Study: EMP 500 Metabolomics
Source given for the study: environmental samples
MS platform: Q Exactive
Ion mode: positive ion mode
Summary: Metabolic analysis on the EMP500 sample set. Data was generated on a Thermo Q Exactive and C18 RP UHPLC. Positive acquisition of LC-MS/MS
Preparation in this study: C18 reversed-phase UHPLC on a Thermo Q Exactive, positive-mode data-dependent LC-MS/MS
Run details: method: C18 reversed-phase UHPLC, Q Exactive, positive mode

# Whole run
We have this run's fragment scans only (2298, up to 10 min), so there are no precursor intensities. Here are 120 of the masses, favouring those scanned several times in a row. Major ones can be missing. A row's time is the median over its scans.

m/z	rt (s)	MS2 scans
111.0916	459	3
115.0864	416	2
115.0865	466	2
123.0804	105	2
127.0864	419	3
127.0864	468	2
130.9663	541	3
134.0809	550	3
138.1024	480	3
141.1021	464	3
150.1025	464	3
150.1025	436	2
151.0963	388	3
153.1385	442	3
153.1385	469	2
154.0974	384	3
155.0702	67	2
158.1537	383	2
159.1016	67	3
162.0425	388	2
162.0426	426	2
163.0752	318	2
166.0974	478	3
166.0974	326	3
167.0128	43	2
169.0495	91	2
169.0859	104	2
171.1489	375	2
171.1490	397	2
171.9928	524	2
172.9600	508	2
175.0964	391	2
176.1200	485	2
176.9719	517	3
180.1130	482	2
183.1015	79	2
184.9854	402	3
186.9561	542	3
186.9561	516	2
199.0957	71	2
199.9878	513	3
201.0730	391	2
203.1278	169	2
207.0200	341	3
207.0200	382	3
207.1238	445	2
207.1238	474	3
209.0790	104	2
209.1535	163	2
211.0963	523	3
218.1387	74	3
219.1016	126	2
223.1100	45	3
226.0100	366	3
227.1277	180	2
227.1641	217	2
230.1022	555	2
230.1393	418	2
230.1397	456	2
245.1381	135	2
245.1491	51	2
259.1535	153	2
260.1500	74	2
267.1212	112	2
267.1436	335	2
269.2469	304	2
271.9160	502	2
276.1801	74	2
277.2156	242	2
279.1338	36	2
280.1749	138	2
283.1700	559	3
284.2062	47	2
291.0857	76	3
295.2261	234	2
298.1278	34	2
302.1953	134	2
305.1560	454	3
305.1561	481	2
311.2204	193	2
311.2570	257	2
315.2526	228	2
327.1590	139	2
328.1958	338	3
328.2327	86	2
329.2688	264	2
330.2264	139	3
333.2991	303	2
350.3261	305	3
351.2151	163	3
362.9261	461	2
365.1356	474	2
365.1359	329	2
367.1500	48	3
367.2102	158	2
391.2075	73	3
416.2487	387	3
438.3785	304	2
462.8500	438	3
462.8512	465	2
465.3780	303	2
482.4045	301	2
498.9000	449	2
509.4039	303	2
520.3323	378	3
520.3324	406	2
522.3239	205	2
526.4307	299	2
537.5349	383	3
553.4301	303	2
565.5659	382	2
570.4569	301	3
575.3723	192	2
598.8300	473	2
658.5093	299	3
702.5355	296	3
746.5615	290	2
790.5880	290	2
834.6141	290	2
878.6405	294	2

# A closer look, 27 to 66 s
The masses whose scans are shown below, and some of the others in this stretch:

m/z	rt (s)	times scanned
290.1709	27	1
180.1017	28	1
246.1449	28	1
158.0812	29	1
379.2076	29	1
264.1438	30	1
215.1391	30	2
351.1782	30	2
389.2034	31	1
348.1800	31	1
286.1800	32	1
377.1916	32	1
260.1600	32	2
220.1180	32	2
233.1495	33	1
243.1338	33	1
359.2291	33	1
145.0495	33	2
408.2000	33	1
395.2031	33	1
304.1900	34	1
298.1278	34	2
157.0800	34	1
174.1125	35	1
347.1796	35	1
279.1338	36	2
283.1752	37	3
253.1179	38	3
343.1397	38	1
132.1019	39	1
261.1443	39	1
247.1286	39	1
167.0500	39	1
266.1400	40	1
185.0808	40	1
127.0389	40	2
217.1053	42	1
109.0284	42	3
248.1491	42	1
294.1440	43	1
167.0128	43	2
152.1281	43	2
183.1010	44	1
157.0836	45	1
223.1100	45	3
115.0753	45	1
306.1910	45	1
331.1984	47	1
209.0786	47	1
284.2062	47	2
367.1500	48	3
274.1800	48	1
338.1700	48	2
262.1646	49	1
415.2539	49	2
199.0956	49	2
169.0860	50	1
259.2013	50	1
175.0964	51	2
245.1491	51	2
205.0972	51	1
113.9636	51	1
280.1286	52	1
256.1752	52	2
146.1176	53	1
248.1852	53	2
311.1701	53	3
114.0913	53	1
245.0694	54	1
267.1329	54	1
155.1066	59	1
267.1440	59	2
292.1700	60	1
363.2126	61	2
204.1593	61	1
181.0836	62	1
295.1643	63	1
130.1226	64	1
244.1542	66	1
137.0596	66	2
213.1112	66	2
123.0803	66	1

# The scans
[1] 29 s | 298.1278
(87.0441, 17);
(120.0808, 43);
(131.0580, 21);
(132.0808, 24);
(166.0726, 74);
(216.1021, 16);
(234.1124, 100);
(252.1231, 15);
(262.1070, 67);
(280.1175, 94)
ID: C14H20NO6+; most likely C14H19NO6 as [M+H]+. No structure assigned. (p = 0.95).
Candidates for C14H19NO6 [M+H]+, with the chance of each:
- O=C(O)C(Cc1ccccc1)NCC(=O)C(O)C(O)CO: 0.17
- O=C(O)C(Cc1ccccc1)NCC1(O)OCC(O)C1O: 0.14
- other: 0.69
Peak formulas, by exact mass:
- 87.0441 = C4H7O2+
- 120.0808 = C8H10N+ (loss of C6H10O6)
- 132.0808 = C9H10N+ (loss of C5H10O6)
- 216.1021 = C13H14NO2+
- 234.1124 = C13H16NO3+ (loss of CH2O2 + H2O)
- 252.1231 = C13H18NO4+ (loss of CH2O2)
- 262.1070 = C14H16NO4+ (loss of 2 H2O)
- 280.1175 = C14H18NO5+ (loss of H2O)

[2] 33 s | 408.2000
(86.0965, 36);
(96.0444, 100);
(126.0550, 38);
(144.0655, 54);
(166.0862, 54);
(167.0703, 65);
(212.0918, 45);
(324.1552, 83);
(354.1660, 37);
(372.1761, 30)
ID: C16H30N3O9+; most likely C16H29N3O9 as [M+H]+. No structure assigned. (p = 0.96).
Peak formulas, by exact mass:
- 86.0965 = C5H12N+
- 96.0444 = C5H6NO+
- 126.0550 = C6H8NO2+
- 144.0655 = C6H10NO3+
- 166.0862 = C9H12NO2+
- 167.0703 = C9H11O3+
- 212.0918 = C10H14NO4+ (loss of C6H16N2O5)
- 324.1552 = C15H22N3O5+
- 354.1660 = C16H24N3O6+ (loss of 3 H2O)
- 372.1761 = C16H26N3O7+ (loss of 2 H2O)

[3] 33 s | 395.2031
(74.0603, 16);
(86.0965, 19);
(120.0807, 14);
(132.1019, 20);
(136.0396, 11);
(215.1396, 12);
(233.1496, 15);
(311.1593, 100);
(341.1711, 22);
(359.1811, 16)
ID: C16H31N2O9+; most likely C16H30N2O9 as [M+H]+. No structure assigned. (p = 0.86). Class: Carboxylic acids and derivatives.
Peak formulas, by exact mass:
- 74.0603 = C3H8NO+
- 86.0965 = C5H12N+
- 120.0807 = C8H10N+
- 132.1019 = C6H14NO2+
- 136.0396 = C7H6NO2+
- 215.1396 = C10H19N2O3+ (loss of C6H12O6)
- 233.1496 = C10H21N2O4+ (loss of C6H10O5)
- 311.1593 = C15H23N2O5+
- 341.1711 = C16H25N2O6+ (loss of 3 H2O)
- 359.1811 = C16H27N2O7+ (loss of 2 H2O)

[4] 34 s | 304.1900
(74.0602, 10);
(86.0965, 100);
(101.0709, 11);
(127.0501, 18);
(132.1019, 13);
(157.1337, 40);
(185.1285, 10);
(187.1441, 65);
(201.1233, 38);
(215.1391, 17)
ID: Low-mass fragments fit 157.1337 C8H17N2O+, 101.0709 C4H9N2O+, 86.0965 C5H12N+, 74.0602 C3H8NO+. Commonly read as 86.0965 (leucine or isoleucine immonium), though other structures fit. Formula: undetermined. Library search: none.

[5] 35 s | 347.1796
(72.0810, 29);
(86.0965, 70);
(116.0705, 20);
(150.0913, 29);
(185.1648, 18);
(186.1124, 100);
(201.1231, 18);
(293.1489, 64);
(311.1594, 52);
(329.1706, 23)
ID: C15H27N2O7+; most likely C15H26N2O7 as [M+H]+. No structure assigned. (p = 0.74). Class: Carboxylic acids and derivatives.
Peak formulas, by exact mass:
- 72.0810 = C4H10N+
- 86.0965 = C5H12N+
- 116.0705 = C5H10NO2+
- 150.0913 = C9H12NO+ (loss of C6H15NO6)
- 185.1648 = C10H21N2O+ (loss of C5H6O6)
- 186.1124 = C9H16NO3+ (loss of C6H11NO4)
- 201.1231 = C9H17N2O3+ (loss of C6H10O4)
- 293.1489 = C15H21N2O4+ (loss of 3 H2O)
- 311.1594 = C15H23N2O5+ (loss of 2 H2O)
- 329.1706 = C15H25N2O6+ (loss of H2O)

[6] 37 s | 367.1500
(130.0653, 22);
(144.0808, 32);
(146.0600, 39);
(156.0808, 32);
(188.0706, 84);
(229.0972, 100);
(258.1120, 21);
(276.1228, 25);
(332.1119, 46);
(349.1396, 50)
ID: Level 3: C17H22N2O7 | [M+H]+ | 1-beta-D-Glucopyranosyl-L-tryptophan or isomer | NC(Cc1cn(C2OC(CO)C(O)C(O)C2O)c2ccccc12)C(=O)O.
Peak formulas, by exact mass:
- 130.0653 = C9H8N+
- 144.0808 = C10H10N+
- 146.0600 = C9H8NO+
- 156.0808 = C11H10N+
- 188.0706 = C11H10NO2+ (loss of C6H13NO5)
- 229.0972 = C13H13N2O2+ (loss of C4H10O5)
- 258.1120 = C15H16NO3+ (loss of C2H7NO4)
- 276.1228 = C15H18NO4+ (loss of C2H5NO3)
- 332.1119 = C17H18NO6+ (loss of H2O + NH3)

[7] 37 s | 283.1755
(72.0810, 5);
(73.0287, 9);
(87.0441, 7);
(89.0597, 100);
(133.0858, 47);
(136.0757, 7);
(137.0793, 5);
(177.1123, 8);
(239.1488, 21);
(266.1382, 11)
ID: [M+H]+ of C12H26O7. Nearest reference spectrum Hexaethylene glycol, O(CCOCCOCCO)CCOCCOCCO; the fit is partial, so an isomer is as likely.
Peak formulas, by exact mass:
- 87.0441 = C4H7O2+
- 89.0597 = C4H9O2+ (loss of C8H18O5)
- 133.0858 = C6H13O3+ (loss of C6H14O4)
- 177.1123 = C8H17O4+ (loss of C4H10O3)
- 239.1488 = C10H23O6+ (loss of C2H4O)

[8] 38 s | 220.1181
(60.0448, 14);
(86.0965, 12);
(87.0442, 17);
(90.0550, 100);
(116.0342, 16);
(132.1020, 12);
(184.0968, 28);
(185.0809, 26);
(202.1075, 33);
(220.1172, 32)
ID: Composition C9H18NO5+; not identified further. (p = 1.00).
Peak formulas, by exact mass:
- 60.0448 = C2H6NO+ (loss of C7H12O4)
- 86.0965 = C5H12N+ (loss of C4H6O5)
- 87.0442 = C4H7O2+ (loss of C5H11NO3)
- 90.0550 = C3H8NO2+ (loss of C6H10O3)
- 116.0342 = C4H6NO3+ (loss of C5H12O2)
- 132.1020 = C6H14NO2+ (loss of C3H4O3)
- 184.0968 = C9H14NO3+ (loss of 2 H2O)
- 185.0809 = C9H13O4+ (loss of H2O + NH3)
- 202.1075 = C9H16NO4+ (loss of H2O)
- 220.1172 = precursor

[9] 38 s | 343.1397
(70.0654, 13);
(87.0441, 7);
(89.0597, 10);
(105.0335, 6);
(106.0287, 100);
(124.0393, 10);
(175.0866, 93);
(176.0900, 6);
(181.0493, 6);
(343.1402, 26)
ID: C17H19N4O4+; most likely C17H18N4O4 as [M+H]+. No structure assigned. (p = 0.88).
Candidates for C17H18N4O4 [M+H]+, with the chance of each:
- 2,5-bis(pyridine-3-carbonylamino)pentanoic acid, O=C(NCCCC(NC(=O)c1cccnc1)C(=O)O)c1cccnc1: 0.52
- other: 0.48
Peak formulas, by exact mass:
- 70.0654 = C4H8N+
- 87.0441 = C4H7O2+
- 105.0335 = C7H5O+
- 106.0287 = C6H4NO+
- 124.0393 = C6H6NO2+
- 175.0866 = C10H11N2O+ (loss of C7H8N2O3)
- 181.0493 = C9H9O4+ (loss of C8H10N4)
- 343.1402 = precursor

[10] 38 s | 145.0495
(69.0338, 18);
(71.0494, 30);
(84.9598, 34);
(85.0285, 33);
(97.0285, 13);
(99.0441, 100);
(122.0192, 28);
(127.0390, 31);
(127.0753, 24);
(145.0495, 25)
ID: Composition C6H9O4+; not identified further. (p = 1.00).
Peak formulas, by exact mass:
- 69.0338 = C4H5O+ (loss of C2H4O3)
- 71.0494 = C4H7O+ (loss of C2H2O3)
- 85.0285 = C4H5O2+ (loss of C2H4O2)
- 97.0285 = C5H5O2+ (loss of CH4O2)
- 99.0441 = C5H7O2+ (loss of CH2O2)
- 127.0390 = C6H7O3+ (loss of H2O)
- 145.0495 = precursor

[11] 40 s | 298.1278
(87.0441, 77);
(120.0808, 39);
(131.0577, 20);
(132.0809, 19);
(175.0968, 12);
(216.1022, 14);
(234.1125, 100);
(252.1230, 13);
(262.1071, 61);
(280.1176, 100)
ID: C14H20NO6+; most likely C14H19NO6 as [M+H]+. No structure assigned. (p = 0.95).
Candidates for C14H19NO6 [M+H]+, with the chance of each:
- O=C(O)C(Cc1ccccc1)NCC1(O)OCC(O)C1O: 0.24
- O=C(O)C(Cc1ccccc1)NCC(=O)C(O)C(O)CO: 0.19
- other: 0.57
Peak formulas, by exact mass:
- 87.0441 = C4H7O2+
- 120.0808 = C8H10N+ (loss of C6H10O6)
- 132.0809 = C9H10N+ (loss of C5H10O6)
- 175.0968 = C8H15O4+ (loss of C6H5NO2)
- 216.1022 = C13H14NO2+
- 234.1125 = C13H16NO3+ (loss of CH2O2 + H2O)
- 252.1230 = C13H18NO4+ (loss of CH2O2)
- 262.1071 = C14H16NO4+ (loss of 2 H2O)
- 280.1176 = C14H18NO5+ (loss of H2O)

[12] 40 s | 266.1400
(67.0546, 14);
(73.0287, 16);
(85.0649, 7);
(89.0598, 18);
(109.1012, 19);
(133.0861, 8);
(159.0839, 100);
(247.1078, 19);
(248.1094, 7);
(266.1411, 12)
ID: Ion formula probably C11H24NO4S+. (p = 0.51).
Peak formulas, by exact mass:
- 67.0546 = C5H7+
- 73.0287 = C3H5O2+ (loss of C8H19NO2S)
- 85.0649 = C5H9O+ (loss of C6H15NO3S)
- 89.0598 = C4H9O2+ (loss of C7H15NO2S)
- 109.1012 = C8H13+
- 133.0861 = C6H13O3+ (loss of C5H11NOS)
- 159.0839 = C8H15OS+ (loss of C3H9NO3)
- 266.1411 = precursor

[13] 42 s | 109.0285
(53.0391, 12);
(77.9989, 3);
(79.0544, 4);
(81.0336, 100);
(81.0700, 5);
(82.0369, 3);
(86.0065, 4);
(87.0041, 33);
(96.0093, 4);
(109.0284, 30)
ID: Composition C6H5O2+; not identified further. (p = 1.00).
Candidates, with the chance of each:
- 1,4-benzoquinone, O=C1C=CC(=O)C=C1 as [M+H]+: 0.27
- 5-Hydroxymethyl-2-furancarboxaldehyde, O=Cc1ccc(CO)o1 as [M+H-H2O]+: 0.10
- 1,2-Benzoquinone, O=C1C=CC=CC1=O as [M+H]+: 0.06
- other: 0.57
Peak formulas, by exact mass:
- 53.0391 = C4H5+ (loss of C2O2)
- 81.0336 = C5H5O+ (loss of CO)
- 109.0284 = precursor

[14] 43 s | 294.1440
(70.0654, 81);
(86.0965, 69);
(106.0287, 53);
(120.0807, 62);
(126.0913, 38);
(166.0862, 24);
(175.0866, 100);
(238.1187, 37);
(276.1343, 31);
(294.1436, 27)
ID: C14H20N3O4+; most likely C14H19N3O4 as [M+H]+. No structure assigned. (p = 0.84).
Candidates for C14H19N3O4 [M+H]+, with the chance of each:
- CCC(=O)NC(CCCNC(=O)c1cccnc1)C(=O)O (in silico): 0.13
- Gln-Phe, NC(=O)CCC(N)C(=O)NC(Cc1ccccc1)C(=O)O: 0.03
- other: 0.84
Peak formulas, by exact mass:
- 70.0654 = C4H8N+
- 86.0965 = C5H12N+
- 106.0287 = C6H4NO+ (loss of C8H16N2O3)
- 120.0807 = C8H10N+ (loss of C6H10N2O4)
- 126.0913 = C7H12NO+ (loss of C7H8N2O3)
- 166.0862 = C9H12NO2+ (loss of C5H8N2O2)
- 175.0866 = C10H11N2O+ (loss of C4H9NO3)
- 238.1187 = C11H16N3O3+ (loss of C3H4O)
- 276.1343 = C14H18N3O3+ (loss of H2O)
- 294.1436 = precursor

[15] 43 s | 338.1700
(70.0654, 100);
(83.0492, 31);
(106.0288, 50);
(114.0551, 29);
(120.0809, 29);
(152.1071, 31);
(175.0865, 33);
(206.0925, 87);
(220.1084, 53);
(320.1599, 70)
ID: C16H24N3O5+; most likely C16H23N3O5 as [M+H]+. No structure assigned. (p = 0.85).
Peak formulas, by exact mass:
- 70.0654 = C4H8N+
- 83.0492 = C5H7O+
- 106.0288 = C6H4NO+
- 114.0551 = C5H8NO2+
- 120.0809 = C8H10N+
- 152.1071 = C9H14NO+ (loss of C7H10N2O4)
- 175.0865 = C10H11N2O+ (loss of C6H13NO4)
- 206.0925 = C10H12N3O2+ (loss of C6H12O3)
- 220.1084 = C11H14N3O2+ (loss of C5H10O3)
- 320.1599 = C16H22N3O4+ (loss of H2O)

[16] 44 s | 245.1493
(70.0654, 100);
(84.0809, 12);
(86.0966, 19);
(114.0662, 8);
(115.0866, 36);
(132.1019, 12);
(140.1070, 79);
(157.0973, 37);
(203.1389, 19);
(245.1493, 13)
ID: Level 3: C11H20N2O4 | [M+H]+ | CCCC(=O)NCCCC(NC(C)=O)C(=O)O or isomer.
Peak formulas, by exact mass:
- 70.0654 = C4H8N+ (loss of C7H13NO4)
- 84.0809 = C5H10N+ (loss of C6H11NO4)
- 86.0966 = C5H12N+ (loss of C6H9NO4)
- 115.0866 = C5H11N2O+ (loss of C6H10O3)
- 140.1070 = C8H14NO+ (loss of C3H7NO3)
- 157.0973 = C7H13N2O2+ (loss of C4H8O2)
- 203.1389 = C9H19N2O3+ (loss of C2H2O)
- 245.1493 = precursor

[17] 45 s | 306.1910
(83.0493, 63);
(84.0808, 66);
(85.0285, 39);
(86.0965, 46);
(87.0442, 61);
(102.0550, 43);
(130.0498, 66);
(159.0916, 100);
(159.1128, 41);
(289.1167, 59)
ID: Ion formula probably C14H28NO6+. A better scan would help confirm this. (p = 0.85).
Peak formulas, by exact mass:
- 83.0493 = C5H7O+
- 84.0808 = C5H10N+
- 85.0285 = C4H5O2+
- 86.0965 = C5H12N+
- 87.0442 = C4H7O2+
- 102.0550 = C4H8NO2+
- 130.0498 = C5H8NO3+ (loss of C9H20O3)

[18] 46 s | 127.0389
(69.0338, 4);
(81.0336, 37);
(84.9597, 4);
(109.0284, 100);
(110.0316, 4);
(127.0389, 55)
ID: Composition C6H7O3+; not identified further. (p = 1.00).
Peak formulas, by exact mass:
- 69.0338 = C4H5O+ (loss of C2H2O2)
- 81.0336 = C5H5O+ (loss of CH2O2)
- 109.0284 = C6H5O2+ (loss of H2O)
- 127.0389 = precursor

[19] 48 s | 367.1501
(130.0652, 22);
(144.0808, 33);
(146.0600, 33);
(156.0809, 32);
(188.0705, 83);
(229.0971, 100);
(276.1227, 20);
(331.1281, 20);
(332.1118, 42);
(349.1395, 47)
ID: Level 3: C17H22N2O7 | [M+H]+ | 1-beta-D-Glucopyranosyl-L-tryptophan or isomer | NC(Cc1cn(C2OC(CO)C(O)C(O)C2O)c2ccccc12)C(=O)O.
Peak formulas, by exact mass:
- 130.0652 = C9H8N+
- 144.0808 = C10H10N+
- 146.0600 = C9H8NO+
- 156.0809 = C11H10N+
- 188.0705 = C11H10NO2+ (loss of C6H13NO5)
- 229.0971 = C13H13N2O2+ (loss of C4H10O5)
- 276.1227 = C15H18NO4+ (loss of C2H5NO3)
- 332.1118 = C17H18NO6+ (loss of H2O + NH3)

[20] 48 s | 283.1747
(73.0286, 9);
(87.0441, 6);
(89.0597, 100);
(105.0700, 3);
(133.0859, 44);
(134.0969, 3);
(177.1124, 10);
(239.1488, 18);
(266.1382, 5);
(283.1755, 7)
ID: [M+H]+, C12H26O7, OCCOCCOCCOCCOCCOCCO, Hexaethylene glycol [level 2] Stereochemistry is not determined.
Peak formulas, by exact mass:
- 87.0441 = C4H7O2+
- 89.0597 = C4H9O2+ from *CCOCCO
- 133.0859 = C6H13O3+ from *CCOCCOCCO
- 177.1124 = C8H17O4+ from *CCOCCOCCOCCO
- 239.1488 = C10H23O6+ (loss of C2H4O)
- 283.1755 = precursor

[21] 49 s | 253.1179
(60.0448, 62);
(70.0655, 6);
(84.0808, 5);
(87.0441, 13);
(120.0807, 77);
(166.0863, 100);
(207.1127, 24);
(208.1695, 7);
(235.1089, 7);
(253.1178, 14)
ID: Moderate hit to Ser-phe, NC(CO)C(=O)NC(Cc1ccccc1)C(=O)O; C12H16N2O4 as [M+H]+. The formula is firmer than the structure.
Peak formulas, by exact mass:
- 60.0448 = C2H6NO+ (loss of C10H11NO3)
- 70.0655 = C4H8N+ (loss of C8H9NO4)
- 84.0808 = C5H10N+ (loss of C7H7NO4)
- 120.0807 = C8H10N+ (loss of C4H7NO4)
- 166.0863 = C9H12NO2+ (loss of C3H5NO2)
- 207.1127 = C11H15N2O2+ (loss of CH2O2)
- 235.1089 = C12H15N2O3+ (loss of H2O)
- 253.1178 = precursor

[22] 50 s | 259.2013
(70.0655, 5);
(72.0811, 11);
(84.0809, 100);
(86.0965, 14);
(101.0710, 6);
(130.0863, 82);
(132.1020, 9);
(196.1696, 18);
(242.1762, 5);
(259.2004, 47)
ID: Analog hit: Lys-C8:0 | CCCCCCCC(=O)NC(CCCCN)C(=O)O | [M+H]+ | delta -14.0157 | -CH2. 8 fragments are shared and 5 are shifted. Ion C13H27N2O3+, neutral C13H26N2O3. The link is tentative.
Peak formulas, by exact mass:
- 70.0655 = C4H8N+ (loss of C9H19NO3)
- 72.0811 = C4H10N+ (loss of C9H17NO3)
- 84.0809 = C5H10N+ (loss of C8H17NO3)
- 86.0965 = C5H12N+ (loss of C8H15NO3)
- 130.0863 = C6H12NO2+ (loss of C7H15NO)
- 196.1696 = C12H22NO+ (loss of CH5NO2)
- 242.1762 = C13H24NO3+ (loss of NH3)
- 259.2004 = precursor

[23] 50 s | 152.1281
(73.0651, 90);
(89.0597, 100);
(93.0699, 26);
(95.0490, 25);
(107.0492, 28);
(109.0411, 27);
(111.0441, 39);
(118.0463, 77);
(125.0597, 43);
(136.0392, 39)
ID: [M+NH4]+ of C6H14O3; best candidate, uncertain: 2-(2-Ethoxyethoxy)ethanol, CCOCCOCCO. Some main peaks are unassigned, so the spectrum may be mixed.

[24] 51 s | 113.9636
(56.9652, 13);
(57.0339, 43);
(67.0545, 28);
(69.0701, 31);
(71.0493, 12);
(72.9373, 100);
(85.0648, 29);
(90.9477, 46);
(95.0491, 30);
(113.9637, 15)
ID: Reads as iron adduct ion (FeC2H4NO+). (p = 0.97)

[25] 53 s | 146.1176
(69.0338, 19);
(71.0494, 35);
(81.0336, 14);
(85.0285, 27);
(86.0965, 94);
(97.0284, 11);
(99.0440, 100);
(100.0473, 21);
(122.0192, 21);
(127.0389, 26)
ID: Composition C7H16NO2+; not identified further. Some main peaks are unassigned, so the spectrum may be mixed.

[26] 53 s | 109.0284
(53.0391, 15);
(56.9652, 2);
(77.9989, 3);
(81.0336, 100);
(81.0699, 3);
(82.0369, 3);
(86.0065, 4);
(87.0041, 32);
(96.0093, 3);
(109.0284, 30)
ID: Composition C6H5O2+; not identified further. (p = 1.00).
Candidates, with the chance of each:
- 1,4-benzoquinone, O=C1C=CC(=O)C=C1 as [M+H]+: 0.27
- 5-Hydroxymethyl-2-furancarboxaldehyde, O=Cc1ccc(CO)o1 as [M+H-H2O]+: 0.10
- 1,2-Benzoquinone, O=C1C=CC=CC1=O as [M+H]+: 0.06
- other: 0.57
Peak formulas, by exact mass:
- 53.0391 = C4H5+ (loss of C2O2)
- 81.0336 = C5H5O+ (loss of CO)
- 109.0284 = precursor

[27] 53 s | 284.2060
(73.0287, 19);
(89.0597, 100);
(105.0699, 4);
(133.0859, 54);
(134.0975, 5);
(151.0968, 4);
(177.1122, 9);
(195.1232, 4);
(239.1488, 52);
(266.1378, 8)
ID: C12H30NO6+; most likely C12H26O6 as [M+NH4]+. No structure assigned. (p = 0.92).
Candidates for C12H26O6 [M+NH4]+, with the chance of each:
- 3,6,9,12,15-Pentaoxaheptadecan-1-ol, CCOCCOCCOCCOCCOCCO: 0.54
- other: 0.46
Peak formulas, by exact mass:
- 73.0287 = C3H5O2+
- 89.0597 = C4H9O2+
- 133.0859 = C6H13O3+
- 151.0968 = C6H15O4+ (loss of C6H15NO2)
- 239.1488 = C10H23O6+ (loss of C2H7N)

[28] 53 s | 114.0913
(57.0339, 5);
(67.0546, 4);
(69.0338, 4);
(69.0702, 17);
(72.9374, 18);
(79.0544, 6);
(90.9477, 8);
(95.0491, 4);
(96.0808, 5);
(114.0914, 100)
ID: Composition C6H12NO+; not identified further. (p = 1.00).
Peak formulas, by exact mass:
- 57.0339 = C3H5O+ (loss of C3H7N)
- 67.0546 = C5H7+ (loss of CH5NO)
- 69.0338 = C4H5O+ (loss of C2H7N)
- 69.0702 = C5H9+ (loss of CH3NO)
- 79.0544 = C6H7+ (loss of H2O + NH3)
- 96.0808 = C6H10N+ (loss of H2O)
- 114.0914 = precursor

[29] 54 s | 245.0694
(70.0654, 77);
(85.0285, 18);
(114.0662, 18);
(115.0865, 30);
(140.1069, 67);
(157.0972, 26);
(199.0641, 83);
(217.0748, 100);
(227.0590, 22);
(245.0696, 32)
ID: Losses from the precursor: H2O to 227.0590, CO to 217.0748, CH2O2 to 199.0641. Low-mass fragments fit 157.0972 C7H13N2O2+, 115.0865 C5H11N2O+, 85.0285 C4H5O2+, 70.0654 C4H8N+. Commonly read as 70.0654 (proline immonium), though other structures fit. Formula candidates: C10H14ClN2O3+, score 0.14. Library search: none.

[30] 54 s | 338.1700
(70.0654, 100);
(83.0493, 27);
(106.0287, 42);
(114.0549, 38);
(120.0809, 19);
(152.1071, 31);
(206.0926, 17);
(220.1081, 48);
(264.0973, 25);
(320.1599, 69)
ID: C16H24N3O5+; most likely C16H23N3O5 as [M+H]+. No structure assigned. (p = 0.85).
Peak formulas, by exact mass:
- 70.0654 = C4H8N+
- 83.0493 = C5H7O+
- 106.0287 = C6H4NO+
- 114.0549 = C5H8NO2+
- 120.0809 = C8H10N+
- 152.1071 = C9H14NO+ (loss of C7H10N2O4)
- 206.0926 = C10H12N3O2+ (loss of C6H12O3)
- 220.1081 = C11H14N3O2+ (loss of C5H10O3)
- 264.0973 = C12H14N3O4+ (loss of C4H10O)
- 320.1599 = C16H22N3O4+ (loss of H2O)

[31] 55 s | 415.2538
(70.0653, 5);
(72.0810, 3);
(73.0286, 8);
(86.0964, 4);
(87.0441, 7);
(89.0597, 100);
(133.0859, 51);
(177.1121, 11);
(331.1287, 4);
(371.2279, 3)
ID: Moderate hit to Nonaethylene glycol, OCCOCCOCCOCCOCCOCCOCCOCCOCCO; C18H38O10 as [M+H]+. The formula is firmer than the structure.
Peak formulas, by exact mass:
- 87.0441 = C4H7O2+
- 89.0597 = C4H9O2+
- 133.0859 = C6H13O3+
- 177.1121 = C8H17O4+
- 371.2279 = C16H35O9+ (loss of C2H4O)

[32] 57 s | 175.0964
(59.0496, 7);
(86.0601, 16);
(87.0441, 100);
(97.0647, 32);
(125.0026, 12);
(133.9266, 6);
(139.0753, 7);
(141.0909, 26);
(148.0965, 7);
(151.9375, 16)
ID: C8H15O4+; most likely C8H14O4 as [M+H]+. No structure assigned. (p = 0.79).
Peak formulas, by exact mass:
- 59.0496 = C3H7O+ (loss of C5H8O3)
- 87.0441 = C4H7O2+ (loss of C4H8O2)
- 97.0647 = C6H9O+ (loss of C2H6O3)
- 139.0753 = C8H11O2+ (loss of 2 H2O)

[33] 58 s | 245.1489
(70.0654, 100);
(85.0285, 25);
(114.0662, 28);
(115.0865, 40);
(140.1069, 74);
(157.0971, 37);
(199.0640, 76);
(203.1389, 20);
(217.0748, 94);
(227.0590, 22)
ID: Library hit: C(CC)C(=O)NCCCC(NC(C)=O)C(=O)O; C11H20N2O4; [M+H]+.
Peak formulas, by exact mass:
- 70.0654 = C4H8N+ (loss of C7H13NO4)
- 85.0285 = C4H5O2+ (loss of C7H16N2O2)
- 115.0865 = C5H11N2O+ (loss of C6H10O3)
- 140.1069 = C8H14NO+ (loss of C3H7NO3)
- 157.0971 = C7H13N2O2+ (loss of C4H8O2)
- 203.1389 = C9H19N2O3+ (loss of C2H2O)

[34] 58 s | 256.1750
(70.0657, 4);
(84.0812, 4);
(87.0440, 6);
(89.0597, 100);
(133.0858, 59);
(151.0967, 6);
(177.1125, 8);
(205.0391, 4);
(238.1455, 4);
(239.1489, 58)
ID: Likely pentaethylene glycol, OCCOCCOCCOCCOCCO (C10H22O6, [M+NH4]+). (p = 0.90). Class: Organooxygen compounds.
Candidates for C10H22O6 [M+NH4]+, with the chance of each:
- pentaethylene glycol, OCCOCCOCCOCCOCCO: 0.90
- other: 0.10
Peak formulas, by exact mass:
- 87.0440 = C4H7O2+
- 89.0597 = C4H9O2+ from *CCOCCO
- 133.0858 = C6H13O3+ from *CCOCCOCCO
- 151.0967 = C6H15O4+ from *OCCOCCOCCO
- 177.1125 = C8H17O4+ from *CCOCCOCCOCCO
- 239.1489 = C10H23O6+ (loss of NH3)

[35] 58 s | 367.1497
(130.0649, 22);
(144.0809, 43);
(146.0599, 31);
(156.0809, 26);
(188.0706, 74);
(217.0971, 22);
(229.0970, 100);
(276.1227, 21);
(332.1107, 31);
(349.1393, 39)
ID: C17H22N2O7, [M+H]+: 1-beta-D-Glucopyranosyl-L-tryptophan or an isomer (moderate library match). NC(Cc1cn(C2OC(CO)C(O)C(O)C2O)c2ccccc12)C(=O)O.
Peak formulas, by exact mass:
- 130.0649 = C9H8N+
- 144.0809 = C10H10N+
- 146.0599 = C9H8NO+
- 156.0809 = C11H10N+
- 188.0706 = C11H10NO2+ (loss of C6H13NO5)
- 229.0970 = C13H13N2O2+ (loss of C4H10O5)
- 276.1227 = C15H18NO4+ (loss of C2H5NO3)

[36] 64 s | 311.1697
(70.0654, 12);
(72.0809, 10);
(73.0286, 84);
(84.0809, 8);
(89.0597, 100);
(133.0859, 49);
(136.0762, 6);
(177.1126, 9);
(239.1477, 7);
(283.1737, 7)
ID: Low-mass fragments fit 89.0597 C4H9O2+, 84.0809 C5H10N+, 73.0286 C3H5O2+, 72.0809 C4H10N+, 70.0654 C4H8N+. Commonly read as 89.0597 (polyethylene glycol unit), though other structures fit. Formula: undetermined. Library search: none.

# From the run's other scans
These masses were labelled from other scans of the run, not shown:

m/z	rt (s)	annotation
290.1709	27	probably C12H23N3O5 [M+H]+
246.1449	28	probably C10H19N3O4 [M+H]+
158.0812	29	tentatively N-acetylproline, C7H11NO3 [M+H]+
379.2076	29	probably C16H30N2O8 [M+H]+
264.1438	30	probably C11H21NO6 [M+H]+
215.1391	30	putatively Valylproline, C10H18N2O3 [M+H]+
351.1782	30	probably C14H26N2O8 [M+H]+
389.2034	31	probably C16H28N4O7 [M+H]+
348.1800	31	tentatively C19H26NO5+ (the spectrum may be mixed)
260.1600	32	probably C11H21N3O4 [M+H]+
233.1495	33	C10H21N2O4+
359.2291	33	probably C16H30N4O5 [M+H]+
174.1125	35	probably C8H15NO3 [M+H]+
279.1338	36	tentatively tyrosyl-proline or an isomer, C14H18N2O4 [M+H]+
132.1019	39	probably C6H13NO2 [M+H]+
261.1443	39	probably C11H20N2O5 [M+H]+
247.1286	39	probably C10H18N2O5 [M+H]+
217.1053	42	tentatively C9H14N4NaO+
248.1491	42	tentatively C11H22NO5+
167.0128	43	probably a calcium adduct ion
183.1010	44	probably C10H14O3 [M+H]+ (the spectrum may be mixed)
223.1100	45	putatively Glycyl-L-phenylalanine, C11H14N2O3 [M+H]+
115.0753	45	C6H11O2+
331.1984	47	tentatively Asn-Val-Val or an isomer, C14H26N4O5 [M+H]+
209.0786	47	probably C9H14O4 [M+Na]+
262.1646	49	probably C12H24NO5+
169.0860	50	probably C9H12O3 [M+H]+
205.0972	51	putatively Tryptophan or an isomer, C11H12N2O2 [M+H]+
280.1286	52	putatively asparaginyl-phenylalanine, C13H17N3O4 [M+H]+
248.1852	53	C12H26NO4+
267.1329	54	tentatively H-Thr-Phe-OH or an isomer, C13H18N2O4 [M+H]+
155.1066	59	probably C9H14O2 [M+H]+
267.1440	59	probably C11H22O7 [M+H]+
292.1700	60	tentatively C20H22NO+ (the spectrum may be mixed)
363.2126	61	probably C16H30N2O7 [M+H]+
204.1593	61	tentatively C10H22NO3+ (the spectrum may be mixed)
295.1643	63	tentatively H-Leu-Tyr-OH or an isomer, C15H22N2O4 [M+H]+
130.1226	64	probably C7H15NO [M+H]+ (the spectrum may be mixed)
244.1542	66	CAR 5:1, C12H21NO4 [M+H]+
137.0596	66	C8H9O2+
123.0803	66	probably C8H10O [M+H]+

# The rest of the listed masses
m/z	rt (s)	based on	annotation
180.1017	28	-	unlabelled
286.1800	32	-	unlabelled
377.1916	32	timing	probably [M+H-H2O]+ of the molecule that gives 395.2031 (C16H30N2O9)
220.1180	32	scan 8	C9H18NO5+
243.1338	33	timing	probably [M+H-NH3]+ of the molecule that gives 260.1600 (C11H21N3O4)
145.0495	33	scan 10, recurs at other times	C6H9O4+ (perhaps background, or a peak's tail)
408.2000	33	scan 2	probably C16H29N3O9 [M+H]+
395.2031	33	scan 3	probably C16H30N2O9 [M+H]+
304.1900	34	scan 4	unlabelled
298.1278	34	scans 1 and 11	probably C14H19NO6 [M+H]+
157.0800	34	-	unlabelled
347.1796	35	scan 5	probably C15H26N2O7 [M+H]+
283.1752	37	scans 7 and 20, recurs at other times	putatively Hexaethylene glycol, C12H26O7 [M+H]+, usually a lab contaminant (perhaps background, or a peak's tail)
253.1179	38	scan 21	tentatively Ser-phe or an isomer, C12H16N2O4 [M+H]+
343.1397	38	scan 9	probably C17H18N4O4 [M+H]+
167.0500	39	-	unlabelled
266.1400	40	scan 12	tentatively C11H24NO4S+
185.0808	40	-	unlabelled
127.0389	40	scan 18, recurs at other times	C6H7O3+ (perhaps background, or a peak's tail)
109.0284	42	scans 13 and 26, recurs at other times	C6H5O2+ (perhaps background, or a peak's tail)
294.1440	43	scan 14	probably C14H19N3O4 [M+H]+
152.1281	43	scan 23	tentatively 2-(2-Ethoxyethoxy)ethanol, C6H14O3 [M+NH4]+ (the spectrum may be mixed), usually a lab contaminant
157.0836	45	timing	probably [M+Na]+ of the molecule that gives 152.1281 (tentatively 2-(2-Ethoxyethoxy)ethanol), usually a lab contaminant
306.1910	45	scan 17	tentatively C14H28NO6+
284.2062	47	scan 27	probably C12H26O6 [M+NH4]+
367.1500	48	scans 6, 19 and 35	tentatively 1-beta-D-Glucopyranosyl-L-tryptophan or an isomer, C17H22N2O7 [M+H]+
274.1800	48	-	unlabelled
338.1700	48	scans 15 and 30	probably C16H23N3O5 [M+H]+
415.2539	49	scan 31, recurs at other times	tentatively Nonaethylene glycol or an isomer, C18H38O10 [M+H]+, usually a lab contaminant (perhaps background, or a peak's tail)
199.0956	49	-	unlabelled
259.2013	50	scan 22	probably C13H26N2O3 [M+H]+
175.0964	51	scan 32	probably C8H14O4 [M+H]+
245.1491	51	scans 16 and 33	putatively CCCC(=O)NCCCC(NC(C)=O)C(=O)O, C11H20N2O4 [M+H]+
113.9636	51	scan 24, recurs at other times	probably an iron adduct ion (perhaps background, or a peak's tail)
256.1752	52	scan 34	likely pentaethylene glycol, C10H22O6 [M+NH4]+, usually a lab contaminant
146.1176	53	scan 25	probably C7H16NO2+ (the spectrum may be mixed)
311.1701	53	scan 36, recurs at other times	unlabelled (perhaps background, or a peak's tail)
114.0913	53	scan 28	C6H12NO+
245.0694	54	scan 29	unlabelled
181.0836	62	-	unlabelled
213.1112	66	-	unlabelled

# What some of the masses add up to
- At 32 s, 2 masses probably come from one molecule, C11H21N3O4: 260.1600 [M+H]+ and 243.1338 [M+H-NH3]+.
- At 33 s, 2 masses probably come from one molecule, C16H30N2O9: 395.2031 [M+H]+ and 377.1916 [M+H-H2O]+.
- At 43 s, 2 masses probably come from one molecule, tentatively 2-(2-Ethoxyethoxy)ethanol (C6H14O3), usually a lab contaminant: 152.1281 [M+NH4]+ and 157.0836 [M+Na]+.